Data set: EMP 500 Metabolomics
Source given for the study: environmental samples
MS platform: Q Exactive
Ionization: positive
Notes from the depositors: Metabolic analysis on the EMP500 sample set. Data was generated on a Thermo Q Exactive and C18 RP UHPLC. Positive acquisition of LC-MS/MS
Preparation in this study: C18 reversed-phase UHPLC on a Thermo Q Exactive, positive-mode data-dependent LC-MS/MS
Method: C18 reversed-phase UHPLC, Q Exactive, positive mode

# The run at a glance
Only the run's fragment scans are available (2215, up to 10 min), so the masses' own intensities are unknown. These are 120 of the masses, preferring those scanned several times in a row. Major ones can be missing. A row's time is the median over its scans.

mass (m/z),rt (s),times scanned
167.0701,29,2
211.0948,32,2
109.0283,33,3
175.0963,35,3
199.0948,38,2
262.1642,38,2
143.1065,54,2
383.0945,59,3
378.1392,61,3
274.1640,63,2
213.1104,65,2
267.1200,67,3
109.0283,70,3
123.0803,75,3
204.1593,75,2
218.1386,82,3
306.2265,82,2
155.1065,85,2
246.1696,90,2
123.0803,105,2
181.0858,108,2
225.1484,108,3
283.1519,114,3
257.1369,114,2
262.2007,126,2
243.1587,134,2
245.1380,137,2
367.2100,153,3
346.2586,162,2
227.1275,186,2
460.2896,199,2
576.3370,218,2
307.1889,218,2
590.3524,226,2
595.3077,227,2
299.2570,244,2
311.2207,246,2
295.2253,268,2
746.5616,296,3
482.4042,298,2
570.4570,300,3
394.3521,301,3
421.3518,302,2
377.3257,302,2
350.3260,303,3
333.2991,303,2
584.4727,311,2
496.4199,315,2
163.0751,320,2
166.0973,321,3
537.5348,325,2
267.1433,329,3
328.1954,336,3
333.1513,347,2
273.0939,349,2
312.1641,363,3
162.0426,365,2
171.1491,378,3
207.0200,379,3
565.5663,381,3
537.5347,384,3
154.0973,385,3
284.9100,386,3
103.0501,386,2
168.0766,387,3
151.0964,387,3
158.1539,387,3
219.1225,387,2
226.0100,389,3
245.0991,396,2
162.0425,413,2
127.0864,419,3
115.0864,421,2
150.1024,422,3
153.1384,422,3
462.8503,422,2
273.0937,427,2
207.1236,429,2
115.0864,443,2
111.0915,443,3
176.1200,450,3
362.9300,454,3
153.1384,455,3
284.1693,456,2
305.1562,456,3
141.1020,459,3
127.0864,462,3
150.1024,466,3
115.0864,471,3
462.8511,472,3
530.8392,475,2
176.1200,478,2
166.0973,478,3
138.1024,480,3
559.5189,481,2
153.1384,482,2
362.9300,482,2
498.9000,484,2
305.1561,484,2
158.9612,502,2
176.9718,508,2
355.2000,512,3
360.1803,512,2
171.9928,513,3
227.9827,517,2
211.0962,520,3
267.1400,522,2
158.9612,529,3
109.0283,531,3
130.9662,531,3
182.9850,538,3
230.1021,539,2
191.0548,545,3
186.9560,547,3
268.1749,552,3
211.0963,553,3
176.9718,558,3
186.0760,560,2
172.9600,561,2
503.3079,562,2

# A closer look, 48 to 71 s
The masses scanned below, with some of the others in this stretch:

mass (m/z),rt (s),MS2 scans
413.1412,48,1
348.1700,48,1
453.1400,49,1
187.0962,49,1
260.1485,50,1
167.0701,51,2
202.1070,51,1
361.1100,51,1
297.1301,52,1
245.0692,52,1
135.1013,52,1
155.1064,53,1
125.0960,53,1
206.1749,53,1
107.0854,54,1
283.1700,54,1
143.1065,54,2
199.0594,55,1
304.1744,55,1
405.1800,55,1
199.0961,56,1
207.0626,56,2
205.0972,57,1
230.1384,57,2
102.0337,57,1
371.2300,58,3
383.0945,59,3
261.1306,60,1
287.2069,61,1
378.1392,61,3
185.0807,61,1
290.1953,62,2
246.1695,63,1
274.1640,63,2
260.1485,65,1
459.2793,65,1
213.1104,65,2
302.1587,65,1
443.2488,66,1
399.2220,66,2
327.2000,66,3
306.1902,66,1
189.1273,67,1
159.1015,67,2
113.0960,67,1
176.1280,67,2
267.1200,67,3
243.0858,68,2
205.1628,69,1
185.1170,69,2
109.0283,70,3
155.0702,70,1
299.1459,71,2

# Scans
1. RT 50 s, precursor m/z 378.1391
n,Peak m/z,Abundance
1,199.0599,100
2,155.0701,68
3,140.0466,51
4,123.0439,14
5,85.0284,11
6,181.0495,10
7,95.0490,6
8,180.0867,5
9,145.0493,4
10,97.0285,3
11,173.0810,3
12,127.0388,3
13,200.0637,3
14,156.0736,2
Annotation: [M+NH4]+ of C15H20O10: Glucosyringic acid, COc1cc(C(=O)O)cc(OC)c1OC1OC(CO)C(O)C(O)C1O, or an isomer much like it. Class: Tannins.
Peak assignments:
  85.0284 C4H5O2+
  95.0490 C6H7O+
  123.0439 C7H7O2+
  140.0466 C7H8O3+•
  155.0701 C8H11O3+
  180.0867 C6H14NO5+
  181.0495 C9H9O4+
  199.0599 C9H11O5+
Ranked candidates for C15H20O10 [M+NH4]+:
  Glucosyringic acid, COc1cc(C(=O)O)cc(OC)c1OC1OC(CO)C(O)C(O)C1O (40%)
  Benzoic acid + 1O, 2MeO, O-Hex, COc1cc(C(=O)OC2OC(CO)C(O)C(O)C2O)cc(OC)c1O (12%)
  something else (48%)

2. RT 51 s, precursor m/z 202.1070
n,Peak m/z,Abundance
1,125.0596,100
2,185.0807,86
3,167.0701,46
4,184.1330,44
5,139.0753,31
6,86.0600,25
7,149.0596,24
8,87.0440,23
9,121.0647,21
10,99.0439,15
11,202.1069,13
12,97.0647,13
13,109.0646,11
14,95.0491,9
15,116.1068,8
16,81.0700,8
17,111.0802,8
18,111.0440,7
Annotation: Ion formula C9H16NO4+; adduct and structure open.
Peak assignments:
  81.0700 C6H9+
  87.0440 C4H7O2+
  95.0491 C6H7O+
  97.0647 C6H9O+
  99.0439 C5H7O2+
  109.0646 C7H9O+ (C2H7NO3 lost)
  111.0440 C6H7O2+ (C3H9NO2 lost)
  111.0802 C7H11O+ (C2H5NO3 lost)
  121.0647 C8H9O+
  125.0596 C7H9O2+ (C2H7NO2 lost)
  139.0753 C8H11O2+ (CH5NO2 lost)
  149.0596 C9H9O2+ (2 H2O + NH3 lost)
  167.0701 C9H11O3+ (H2O + NH3 lost)
  185.0807 C9H13O4+ (NH3 lost)
  202.1069 C9H16NO4+ precursor

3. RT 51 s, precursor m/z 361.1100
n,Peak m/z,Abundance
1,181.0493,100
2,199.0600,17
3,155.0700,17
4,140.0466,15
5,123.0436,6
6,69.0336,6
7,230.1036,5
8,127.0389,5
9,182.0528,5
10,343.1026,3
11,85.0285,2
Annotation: Candidate ion formulas, none certain: C19H21O5S+, score 0.50; C13H22NaO10+, score 0.48. If C19H21O5S+: assigned product ions: 199.0600 C9H11O5+, 181.0493 C9H9O4+, 155.0700 C8H11O3+, 127.0389 C6H7O3+, 123.0436 C7H7O2+, 69.0336 C4H5O+.

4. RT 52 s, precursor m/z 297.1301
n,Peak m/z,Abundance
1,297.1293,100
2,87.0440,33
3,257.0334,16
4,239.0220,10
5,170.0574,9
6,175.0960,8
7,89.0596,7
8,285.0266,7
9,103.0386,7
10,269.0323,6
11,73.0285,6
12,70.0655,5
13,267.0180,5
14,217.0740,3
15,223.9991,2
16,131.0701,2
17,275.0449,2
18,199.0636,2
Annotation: Low-mass fragments fit 131.0701 C6H11O3+, 103.0386 C4H7O3+, 89.0596 C4H9O2+, 87.0440 C4H7O2+, 73.0285 C3H5O2+, 70.0655 C4H8N+. Often a marker: 89.0596 (polyethylene glycol unit); isomers are possible.

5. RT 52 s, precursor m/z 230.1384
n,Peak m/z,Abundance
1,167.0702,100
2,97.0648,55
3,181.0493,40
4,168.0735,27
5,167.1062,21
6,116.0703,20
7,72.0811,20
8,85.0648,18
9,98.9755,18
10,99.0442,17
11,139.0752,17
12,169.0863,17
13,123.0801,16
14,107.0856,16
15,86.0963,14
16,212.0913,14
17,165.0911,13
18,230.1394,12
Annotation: Ion formula C11H20NO4+; adduct and structure open.
Peak assignments:
  85.0648 C5H9O+
  97.0648 C6H9O+
  99.0442 C5H7O2+
  107.0856 C8H11+
  123.0801 C8H11O+
  139.0752 C8H11O2+ (C3H9NO2 lost)
  165.0911 C10H13O2+
  167.0702 C9H11O3+
  167.1062 C10H15O2+ (CH5NO2 lost)
  169.0863 C9H13O3+ (C2H7NO lost)
  230.1394 C11H20NO4+ precursor

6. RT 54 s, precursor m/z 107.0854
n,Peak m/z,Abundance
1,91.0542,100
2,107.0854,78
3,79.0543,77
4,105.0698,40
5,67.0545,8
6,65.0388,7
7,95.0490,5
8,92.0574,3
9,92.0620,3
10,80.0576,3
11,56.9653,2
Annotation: Ion formula C8H11+; adduct and structure open.
Peak assignments:
  65.0388 C5H5+ (C3H6 lost)
  67.0545 C5H7+ (C3H4 lost)
  79.0543 C6H7+ (C2H4 lost)
  91.0542 C7H7+ (CH4 lost)
  107.0854 C8H11+ precursor

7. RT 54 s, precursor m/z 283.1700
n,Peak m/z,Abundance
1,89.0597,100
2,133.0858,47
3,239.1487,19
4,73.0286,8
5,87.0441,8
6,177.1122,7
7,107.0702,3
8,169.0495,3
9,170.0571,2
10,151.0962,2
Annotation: Low-mass fragments fit 133.0858 C6H13O3+, 89.0597 C4H9O2+, 87.0441 C4H7O2+, 73.0286 C3H5O2+. Often a marker: 133.0858 (polyethylene glycol unit), 89.0597 (polyethylene glycol unit); isomers are possible.

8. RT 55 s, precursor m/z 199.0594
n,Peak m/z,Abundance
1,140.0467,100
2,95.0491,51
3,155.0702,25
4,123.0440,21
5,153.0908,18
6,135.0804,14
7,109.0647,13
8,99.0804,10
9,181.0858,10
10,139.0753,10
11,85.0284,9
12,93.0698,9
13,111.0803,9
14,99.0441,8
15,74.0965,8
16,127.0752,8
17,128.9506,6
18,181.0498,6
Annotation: Ion formula C9H11O5+; adduct and structure open. Class: Benzene and substituted derivatives.
Peak assignments:
  85.0284 C4H5O2+
  93.0698 C7H9+
  95.0491 C6H7O+
  99.0441 C5H7O2+
  99.0804 C6H11O+ (C3O4 lost)
  109.0647 C7H9O+ (C2H2O4 lost)
  111.0803 C7H11O+ (C2O4 lost)
  123.0440 C7H7O2+ (C2H4O3 lost)
  127.0752 C7H11O2+ (C2O3 lost)
  140.0467 C7H8O3+•
  155.0702 C8H11O3+ (CO2 lost)
  181.0498 C9H9O4+ (H2O lost)

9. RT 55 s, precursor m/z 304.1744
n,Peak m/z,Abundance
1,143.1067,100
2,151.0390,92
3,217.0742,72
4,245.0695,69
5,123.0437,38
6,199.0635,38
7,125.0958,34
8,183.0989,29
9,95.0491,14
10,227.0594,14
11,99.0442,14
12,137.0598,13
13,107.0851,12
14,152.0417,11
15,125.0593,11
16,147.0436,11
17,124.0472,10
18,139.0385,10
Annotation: Best ion formula, uncertain: C14H26NO6+. This scan alone may not settle the call.
Peak assignments:
  95.0491 C6H7O+
  99.0442 C5H7O2+
  107.0851 C8H11+
  123.0437 C7H7O2+
  125.0593 C7H9O2+
  125.0958 C8H13O+
  137.0598 C8H9O2+
  139.0385 C7H7O3+
  143.1067 C8H15O2+
  147.0436 C9H7O2+
  151.0390 C8H7O3+

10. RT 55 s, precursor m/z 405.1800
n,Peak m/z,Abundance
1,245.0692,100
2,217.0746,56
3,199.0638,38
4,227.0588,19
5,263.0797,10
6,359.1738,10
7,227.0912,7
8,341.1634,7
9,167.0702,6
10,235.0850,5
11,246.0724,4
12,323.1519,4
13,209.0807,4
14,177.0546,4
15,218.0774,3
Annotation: Candidate ion formulas, none certain: C16H29N4O6S+, score 0.35.

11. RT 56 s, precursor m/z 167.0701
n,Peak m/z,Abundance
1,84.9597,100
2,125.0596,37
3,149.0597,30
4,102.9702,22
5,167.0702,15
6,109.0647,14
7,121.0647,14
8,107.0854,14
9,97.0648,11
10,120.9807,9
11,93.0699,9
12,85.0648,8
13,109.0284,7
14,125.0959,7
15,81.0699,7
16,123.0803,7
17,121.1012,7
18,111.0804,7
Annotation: Likely formula C9H10O3 ([M+H]+, ion C9H11O3+).

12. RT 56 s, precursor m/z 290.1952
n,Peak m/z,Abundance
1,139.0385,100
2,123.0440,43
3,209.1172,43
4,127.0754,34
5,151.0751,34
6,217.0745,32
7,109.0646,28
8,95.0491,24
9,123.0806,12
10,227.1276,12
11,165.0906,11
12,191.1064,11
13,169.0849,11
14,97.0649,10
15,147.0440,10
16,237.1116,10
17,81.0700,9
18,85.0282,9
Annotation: Best ion formula, uncertain: C14H28NO5+.
Peak assignments:
  81.0700 C6H9+
  85.0282 C4H5O2+
  95.0491 C6H7O+
  97.0649 C6H9O+
  109.0646 C7H9O+
  123.0440 C7H7O2+
  123.0806 C8H11O+
  127.0754 C7H11O2+
  139.0385 C7H7O3+
  147.0440 C9H7O2+
  151.0751 C9H11O2+
  191.1064 C12H15O2+
  209.1172 C12H17O3+
  227.1276 C12H19O4+

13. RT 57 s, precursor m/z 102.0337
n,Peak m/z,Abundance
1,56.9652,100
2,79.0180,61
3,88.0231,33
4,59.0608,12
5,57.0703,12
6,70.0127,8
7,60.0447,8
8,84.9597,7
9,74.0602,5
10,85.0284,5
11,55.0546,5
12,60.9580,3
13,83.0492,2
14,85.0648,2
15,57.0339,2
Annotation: Unknown.

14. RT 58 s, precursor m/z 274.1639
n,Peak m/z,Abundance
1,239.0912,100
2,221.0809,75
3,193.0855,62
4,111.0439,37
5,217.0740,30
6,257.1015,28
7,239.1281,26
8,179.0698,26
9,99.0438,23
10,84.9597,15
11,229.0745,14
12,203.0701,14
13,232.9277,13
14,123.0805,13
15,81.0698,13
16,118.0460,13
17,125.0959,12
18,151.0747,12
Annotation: Best ion formula, uncertain: C13H24NO5+. This scan alone may not settle the call.

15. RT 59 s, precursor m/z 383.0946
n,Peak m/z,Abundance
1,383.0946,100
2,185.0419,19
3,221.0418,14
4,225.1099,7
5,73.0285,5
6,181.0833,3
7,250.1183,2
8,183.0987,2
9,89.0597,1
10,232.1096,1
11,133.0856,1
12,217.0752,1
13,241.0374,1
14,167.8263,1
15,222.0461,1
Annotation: Elutes with scan 1, and together they fit one molecule, C15H20O10, as [M+NH4]+ there and [M+Na]+ here. That would make the ion C15H20NaO10+.
Peak assignments:
  73.0285 C3H5O2+
  89.0597 C4H9O2+
  133.0856 C6H13O3+
  181.0833 C8H14NaO3+
  183.0987 C8H16NaO3+
  185.0419 C6H10NaO5+
  221.0418 C9H10NaO5+
  383.0946 C15H20NaO10+ precursor
Ranked candidates for C15H20O10 [M+Na]+:
  Benzoic acid + 1O, 2MeO, O-Hex, COc1cc(C(=O)OC2OC(CO)C(O)C(O)C2O)cc(OC)c1O (4%)
  Glucosyringic acid, COc1cc(C(=O)O)cc(OC)c1OC1OC(CO)C(O)C(O)C1O (4%)
  COc1cc(C(=O)OC2OC(CO)C(O)C(O)C2O)cc(O)c1OC (3%)
  something else (89%)

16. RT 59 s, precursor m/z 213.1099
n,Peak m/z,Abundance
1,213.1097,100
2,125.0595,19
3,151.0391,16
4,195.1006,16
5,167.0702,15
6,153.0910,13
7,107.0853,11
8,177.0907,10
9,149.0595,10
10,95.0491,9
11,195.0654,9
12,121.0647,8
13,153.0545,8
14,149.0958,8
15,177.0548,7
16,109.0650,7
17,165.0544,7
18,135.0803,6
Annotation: Best ion formula, uncertain: C9H18NaO4+. The call may need more than this one scan.
Peak assignments:
  95.0491 C6H7O+
  107.0853 C8H11+
  109.0650 C7H9O+
  121.0647 C8H9O+
  125.0595 C7H9O2+
  135.0803 C9H11O+
  153.0910 C9H13O2+
  213.1097 C9H18NaO4+ precursor

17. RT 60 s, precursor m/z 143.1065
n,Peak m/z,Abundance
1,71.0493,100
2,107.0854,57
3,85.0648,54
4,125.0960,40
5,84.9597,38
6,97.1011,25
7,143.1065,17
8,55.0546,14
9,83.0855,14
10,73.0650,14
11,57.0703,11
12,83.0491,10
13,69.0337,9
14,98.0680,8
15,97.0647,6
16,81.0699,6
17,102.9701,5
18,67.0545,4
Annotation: Ion formula C8H15O2+; adduct and structure open.
Peak assignments:
  55.0546 C4H7+ (C4H8O2 lost)
  57.0703 C4H9+ (C4H6O2 lost)
  67.0545 C5H7+ (C3H8O2 lost)
  69.0337 C4H5O+ (C4H10O lost)
  71.0493 C4H7O+ (C4H8O lost)
  73.0650 C4H9O+ (C4H6O lost)
  81.0699 C6H9+ (C2H6O2 lost)
  83.0491 C5H7O+ (C3H8O lost)
  83.0855 C6H11+ (C2H4O2 lost)
  85.0648 C5H9O+ (C3H6O lost)
  97.0647 C6H9O+ (C2H6O lost)
  97.1011 C7H13+ (CH2O2 lost)
  107.0854 C8H11+ (2 H2O lost)
  125.0960 C8H13O+ (H2O lost)
  143.1065 C8H15O2+ precursor

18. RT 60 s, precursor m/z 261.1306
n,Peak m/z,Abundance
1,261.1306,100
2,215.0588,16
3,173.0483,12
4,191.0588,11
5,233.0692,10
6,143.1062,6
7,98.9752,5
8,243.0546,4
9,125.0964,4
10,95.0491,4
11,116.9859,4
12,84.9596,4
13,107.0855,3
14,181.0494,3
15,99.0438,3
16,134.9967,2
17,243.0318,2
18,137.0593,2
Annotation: Best ion formula, uncertain: C10H22NaO6+. This ion alone may not settle the call.

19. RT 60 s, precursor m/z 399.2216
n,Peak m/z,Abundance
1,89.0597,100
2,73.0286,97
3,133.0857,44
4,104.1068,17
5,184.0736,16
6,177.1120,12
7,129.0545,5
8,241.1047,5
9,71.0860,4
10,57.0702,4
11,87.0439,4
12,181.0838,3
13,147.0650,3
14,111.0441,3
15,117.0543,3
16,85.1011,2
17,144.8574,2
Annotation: Likely formula C17H34O10 ([M+H]+, ion C17H35O10+).
Peak assignments:
  73.0286 C3H5O2+
  89.0597 C4H9O2+
  129.0545 C6H9O3+
  133.0857 C6H13O3+
  177.1120 C8H17O4+
Ranked candidates for C17H34O10 [M+H]+:
  O=COCCOCCOCCOCCOCCOCCOCCOCCO (in silico) (17%)
  O=C(O)CCOCCOCCOCCOCCOCCOCCOCCO (15%)
  something else (68%)

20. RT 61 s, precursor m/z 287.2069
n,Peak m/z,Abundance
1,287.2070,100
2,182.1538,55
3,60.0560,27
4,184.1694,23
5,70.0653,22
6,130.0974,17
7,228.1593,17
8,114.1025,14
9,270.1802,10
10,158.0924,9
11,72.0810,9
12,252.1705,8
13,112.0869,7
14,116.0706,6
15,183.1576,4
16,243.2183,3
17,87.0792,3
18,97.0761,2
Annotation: Likely formula C13H26N4O3 ([M+H]+, ion C13H27N4O3+). Class: Carboxylic acids and derivatives.
Peak assignments:
  70.0653 C4H8N+
  72.0810 C4H10N+
  97.0761 C5H9N2+
  112.0869 C5H10N3+
  114.1025 C5H12N3+
  116.0706 C5H10NO2+
  130.0974 C5H12N3O+
  158.0924 C6H12N3O2+
  182.1538 C11H20NO+
  184.1694 C11H22NO+
  228.1593 C12H22NO3+ (CH5N3 lost)
  243.2183 C12H27N4O+ (CO2 lost)
  252.1705 C13H22N3O2+ (H2O + NH3 lost)
  270.1802 C13H24N3O3+ (NH3 lost)
  287.2070 C13H27N4O3+ precursor

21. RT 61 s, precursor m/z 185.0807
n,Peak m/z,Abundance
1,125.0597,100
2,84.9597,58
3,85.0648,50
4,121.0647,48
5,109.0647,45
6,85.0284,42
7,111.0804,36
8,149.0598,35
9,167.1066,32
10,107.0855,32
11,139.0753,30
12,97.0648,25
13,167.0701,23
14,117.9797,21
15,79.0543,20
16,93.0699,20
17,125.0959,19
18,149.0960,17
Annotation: Likely formula C9H12O4 ([M+H]+, ion C9H13O4+).
Peak assignments:
  79.0543 C6H7+
  85.0284 C4H5O2+
  85.0648 C5H9O+
  93.0699 C7H9+ (C2H4O4 lost)
  97.0648 C6H9O+ (C3H4O3 lost)
  107.0855 C8H11+ (CH2O4 lost)
  109.0647 C7H9O+ (C2H4O3 lost)
  111.0804 C7H11O+ (C2H2O3 lost)
  121.0647 C8H9O+ (CH2O2 + H2O lost)
  125.0597 C7H9O2+ (C2H4O2 lost)
  139.0753 C8H11O2+ (CH2O2 lost)
  149.0598 C9H9O2+ (2 H2O lost)
  167.0701 C9H11O3+ (H2O lost)

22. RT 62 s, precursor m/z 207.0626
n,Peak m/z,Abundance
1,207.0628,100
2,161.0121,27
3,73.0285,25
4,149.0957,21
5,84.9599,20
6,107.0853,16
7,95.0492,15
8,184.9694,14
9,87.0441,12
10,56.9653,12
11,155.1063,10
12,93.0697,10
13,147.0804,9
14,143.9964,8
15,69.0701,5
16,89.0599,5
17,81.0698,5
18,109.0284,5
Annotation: Ion formula C9H12NaO4+; adduct and structure open. This ion alone may not settle the call.

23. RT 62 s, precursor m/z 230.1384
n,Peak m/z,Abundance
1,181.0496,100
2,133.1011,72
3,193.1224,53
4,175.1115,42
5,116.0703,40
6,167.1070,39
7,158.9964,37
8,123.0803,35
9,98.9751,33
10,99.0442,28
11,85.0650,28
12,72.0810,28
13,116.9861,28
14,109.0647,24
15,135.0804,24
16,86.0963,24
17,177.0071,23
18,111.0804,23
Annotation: Ion formula C11H20NO4+; adduct and structure open.
Peak assignments:
  85.0650 C5H9O+
  99.0442 C5H7O2+
  109.0647 C7H9O+
  111.0804 C7H11O+
  123.0803 C8H11O+
  133.1011 C10H13+
  135.0804 C9H11O+
  167.1070 C10H15O2+ (CH5NO2 lost)

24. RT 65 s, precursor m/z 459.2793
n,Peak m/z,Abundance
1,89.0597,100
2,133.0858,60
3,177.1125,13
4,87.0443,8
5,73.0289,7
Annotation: Tentatively decaethylene glycol, OCCOCCOCCOCCOCCOCCOCCOCCOCCOCCO (C20H42O11, [M+H]+). Class: Organooxygen compounds.
Peak assignments:
  73.0289 C3H5O2+
  87.0443 C4H7O2+
  89.0597 C4H9O2+
  133.0858 C6H13O3+
  177.1125 C8H17O4+
Ranked candidates for C20H42O11 [M+H]+:
  decaethylene glycol, OCCOCCOCCOCCOCCOCCOCCOCCOCCOCCO (67%)
  something else (33%)

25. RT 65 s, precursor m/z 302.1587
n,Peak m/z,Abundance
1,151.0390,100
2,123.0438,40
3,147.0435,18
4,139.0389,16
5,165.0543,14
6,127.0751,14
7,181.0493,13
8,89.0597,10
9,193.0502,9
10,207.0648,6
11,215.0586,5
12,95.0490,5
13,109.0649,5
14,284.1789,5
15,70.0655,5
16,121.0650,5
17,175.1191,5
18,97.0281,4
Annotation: Best ion formula, uncertain: C14H24NO6+. This scan alone may not settle the call.
Peak assignments:
  70.0655 C4H8N+
  89.0597 C4H9O2+
  95.0490 C6H7O+
  97.0281 C5H5O2+
  109.0649 C7H9O+
  121.0650 C8H9O+
  123.0438 C7H7O2+
  127.0751 C7H11O2+
  139.0389 C7H7O3+
  147.0435 C9H7O2+
  151.0390 C8H7O3+
  165.0543 C9H9O3+
  207.0648 C11H11O4+

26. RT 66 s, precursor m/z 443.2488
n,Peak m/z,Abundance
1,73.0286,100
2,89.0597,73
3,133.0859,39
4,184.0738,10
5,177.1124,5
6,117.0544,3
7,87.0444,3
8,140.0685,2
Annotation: Likely formula C19H38O11 ([M+H]+, ion C19H39O11+).
Peak assignments:
  73.0286 C3H5O2+
  89.0597 C4H9O2+
  133.0859 C6H13O3+
  177.1124 C8H17O4+
Ranked candidates for C19H38O11 [M+H]+:
  O=COCCOCCOCCOCCOCCOCCOCCOCCOCCO (in silico) (17%)
  O=C(O)CCOCCOCCOCCOCCOCCOCCOCCOCCO (5%)
  something else (78%)

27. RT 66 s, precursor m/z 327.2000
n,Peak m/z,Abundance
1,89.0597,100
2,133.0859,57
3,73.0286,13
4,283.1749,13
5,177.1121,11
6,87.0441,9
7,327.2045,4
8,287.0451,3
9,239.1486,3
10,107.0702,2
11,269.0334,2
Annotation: [M+H]+ of C14H30O8, probably heptaethylene glycol, OCCOCCOCCOCCOCCOCCOCCO. Class: Organooxygen compounds.
Peak assignments:
  73.0286 C3H5O2+
  87.0441 C4H7O2+
  89.0597 C4H9O2+ from *CCOCCO
  133.0859 C6H13O3+ from *CCOCCOCCO
  177.1121 C8H17O4+ from *CCOCCOCCOCCO
  283.1749 C12H27O7+ (C2H4O lost)
  327.2045 C14H31O8+ precursor
Ranked candidates for C14H30O8 [M+H]+:
  heptaethylene glycol, OCCOCCOCCOCCOCCOCCOCCO (74%)
  something else (26%)

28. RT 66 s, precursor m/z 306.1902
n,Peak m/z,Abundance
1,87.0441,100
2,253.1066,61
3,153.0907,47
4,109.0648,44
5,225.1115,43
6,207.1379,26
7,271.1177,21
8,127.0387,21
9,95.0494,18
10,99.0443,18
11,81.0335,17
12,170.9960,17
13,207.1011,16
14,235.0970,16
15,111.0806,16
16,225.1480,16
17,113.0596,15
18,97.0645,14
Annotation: Best ion formula, uncertain: C14H28NO6+.
Peak assignments:
  81.0335 C5H5O+
  87.0441 C4H7O2+
  95.0494 C6H7O+
  97.0645 C6H9O+
  99.0443 C5H7O2+
  109.0648 C7H9O+
  111.0806 C7H11O+
  113.0596 C6H9O2+
  127.0387 C6H7O3+
  153.0907 C9H13O2+
  207.1011 C12H15O3+
  207.1379 C13H19O2+
  225.1115 C12H17O4+
  225.1480 C13H21O3+

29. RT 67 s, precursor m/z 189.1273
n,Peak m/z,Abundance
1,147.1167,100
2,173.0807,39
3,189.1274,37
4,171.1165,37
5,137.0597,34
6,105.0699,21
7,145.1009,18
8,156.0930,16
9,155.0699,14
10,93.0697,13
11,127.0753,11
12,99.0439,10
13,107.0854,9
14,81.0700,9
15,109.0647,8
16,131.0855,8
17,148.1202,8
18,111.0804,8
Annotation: Best ion formula, uncertain: C13H17O+.
Peak assignments:
  81.0700 C6H9+
  93.0697 C7H9+ (C6H8O lost)
  105.0699 C8H9+ (C5H8O lost)
  107.0854 C8H11+ (C5H6O lost)
  109.0647 C7H9O+ (C6H8 lost)
  111.0804 C7H11O+ (C6H6 lost)
  131.0855 C10H11+ (C3H6O lost)
  145.1009 C11H13+ (C2H4O lost)
  147.1167 C11H15+ (C2H2O lost)
  156.0930 C12H12+•
  171.1165 C13H15+ (H2O lost)
  189.1274 C13H17O+ precursor

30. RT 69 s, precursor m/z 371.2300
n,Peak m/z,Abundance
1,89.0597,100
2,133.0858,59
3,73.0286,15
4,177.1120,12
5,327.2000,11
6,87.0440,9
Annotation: [M+H]+ of C16H34O9; probably Octaethylene glycol, OCCOCCOCCOCCOCCOCCOCCOCCO or a near isomer.
Peak assignments:
  73.0286 C3H5O2+
  87.0440 C4H7O2+
  89.0597 C4H9O2+
  133.0858 C6H13O3+
  177.1120 C8H17O4+
  327.2000 C14H31O8+ (C2H4O lost)
Ranked candidates for C16H34O9 [M+H]+:
  Octaethylene glycol, OCCOCCOCCOCCOCCOCCOCCOCCO (46%)
  something else (54%)

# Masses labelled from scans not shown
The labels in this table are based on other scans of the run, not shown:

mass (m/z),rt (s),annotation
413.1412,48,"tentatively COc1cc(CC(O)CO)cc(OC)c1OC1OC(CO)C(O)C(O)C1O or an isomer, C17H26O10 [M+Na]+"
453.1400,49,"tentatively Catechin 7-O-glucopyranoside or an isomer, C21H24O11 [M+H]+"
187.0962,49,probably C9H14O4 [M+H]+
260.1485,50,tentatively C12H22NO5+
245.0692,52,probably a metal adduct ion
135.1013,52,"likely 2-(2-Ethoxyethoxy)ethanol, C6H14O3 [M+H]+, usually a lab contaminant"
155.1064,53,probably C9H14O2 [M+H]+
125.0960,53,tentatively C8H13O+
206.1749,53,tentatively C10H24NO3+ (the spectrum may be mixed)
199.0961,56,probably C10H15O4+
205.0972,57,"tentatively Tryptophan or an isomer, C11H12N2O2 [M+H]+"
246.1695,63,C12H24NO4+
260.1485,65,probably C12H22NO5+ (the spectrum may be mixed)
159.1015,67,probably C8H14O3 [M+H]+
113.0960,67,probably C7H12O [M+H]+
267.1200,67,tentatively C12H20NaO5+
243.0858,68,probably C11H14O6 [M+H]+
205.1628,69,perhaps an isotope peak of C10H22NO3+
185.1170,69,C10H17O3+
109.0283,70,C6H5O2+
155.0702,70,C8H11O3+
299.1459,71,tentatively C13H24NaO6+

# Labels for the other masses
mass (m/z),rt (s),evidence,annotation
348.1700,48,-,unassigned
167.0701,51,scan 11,probably C9H10O3 [M+H]+
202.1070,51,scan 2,C9H16NO4+
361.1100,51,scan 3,unassigned
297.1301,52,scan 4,unassigned
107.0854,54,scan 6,C8H11+
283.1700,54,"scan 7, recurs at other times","unassigned (perhaps background, or a peak's tail)"
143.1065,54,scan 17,C8H15O2+
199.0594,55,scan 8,C9H11O5+
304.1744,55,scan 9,tentatively C14H26NO6+
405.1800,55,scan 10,unassigned
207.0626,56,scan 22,probably C9H12NaO4+
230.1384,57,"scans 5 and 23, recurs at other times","C11H20NO4+ (perhaps background, or a peak's tail)"
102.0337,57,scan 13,unassigned
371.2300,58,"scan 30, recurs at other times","likely Octaethylene glycol or an isomer, C16H34O9 [M+H]+, usually a lab contaminant (perhaps background, or a peak's tail)"
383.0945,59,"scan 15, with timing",probably [M+Na]+ of the molecule that gives 378.1392 (Glucosyringic acid or an isomer)
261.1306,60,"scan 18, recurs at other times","tentatively C10H22NaO6+ (perhaps background, or a peak's tail)"
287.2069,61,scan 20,probably C13H26N4O3 [M+H]+
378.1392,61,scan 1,"Glucosyringic acid or an isomer, C15H20O10 [M+NH4]+"
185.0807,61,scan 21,probably C9H12O4 [M+H]+
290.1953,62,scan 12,tentatively C14H28NO5+
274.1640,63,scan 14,tentatively C13H24NO5+
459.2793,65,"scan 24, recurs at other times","tentatively decaethylene glycol, C20H42O11 [M+H]+, usually a lab contaminant (perhaps background, or a peak's tail)"
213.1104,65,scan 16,tentatively C9H18NaO4+
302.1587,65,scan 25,tentatively C14H24NO6+
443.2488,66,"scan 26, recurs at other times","probably C19H38O11 [M+H]+ (perhaps background, or a peak's tail)"
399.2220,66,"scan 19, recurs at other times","probably C17H34O10 [M+H]+ (perhaps background, or a peak's tail)"
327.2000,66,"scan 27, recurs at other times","likely heptaethylene glycol, C14H30O8 [M+H]+, usually a lab contaminant (perhaps background, or a peak's tail)"
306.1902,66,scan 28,tentatively C14H28NO6+
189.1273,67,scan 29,tentatively C13H17O+
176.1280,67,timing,probably [M+NH4]+ of the molecule that gives 159.1015 (C8H14O3)

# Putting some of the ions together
- At 61 s, 2 masses probably come from one molecule, Glucosyringic acid or an isomer (C15H20O10): 378.1392 [M+NH4]+ and 383.0945 [M+Na]+.
- At 67 s, 2 masses probably come from one molecule, C8H14O3: 159.1015 [M+H]+ and 176.1280 [M+NH4]+.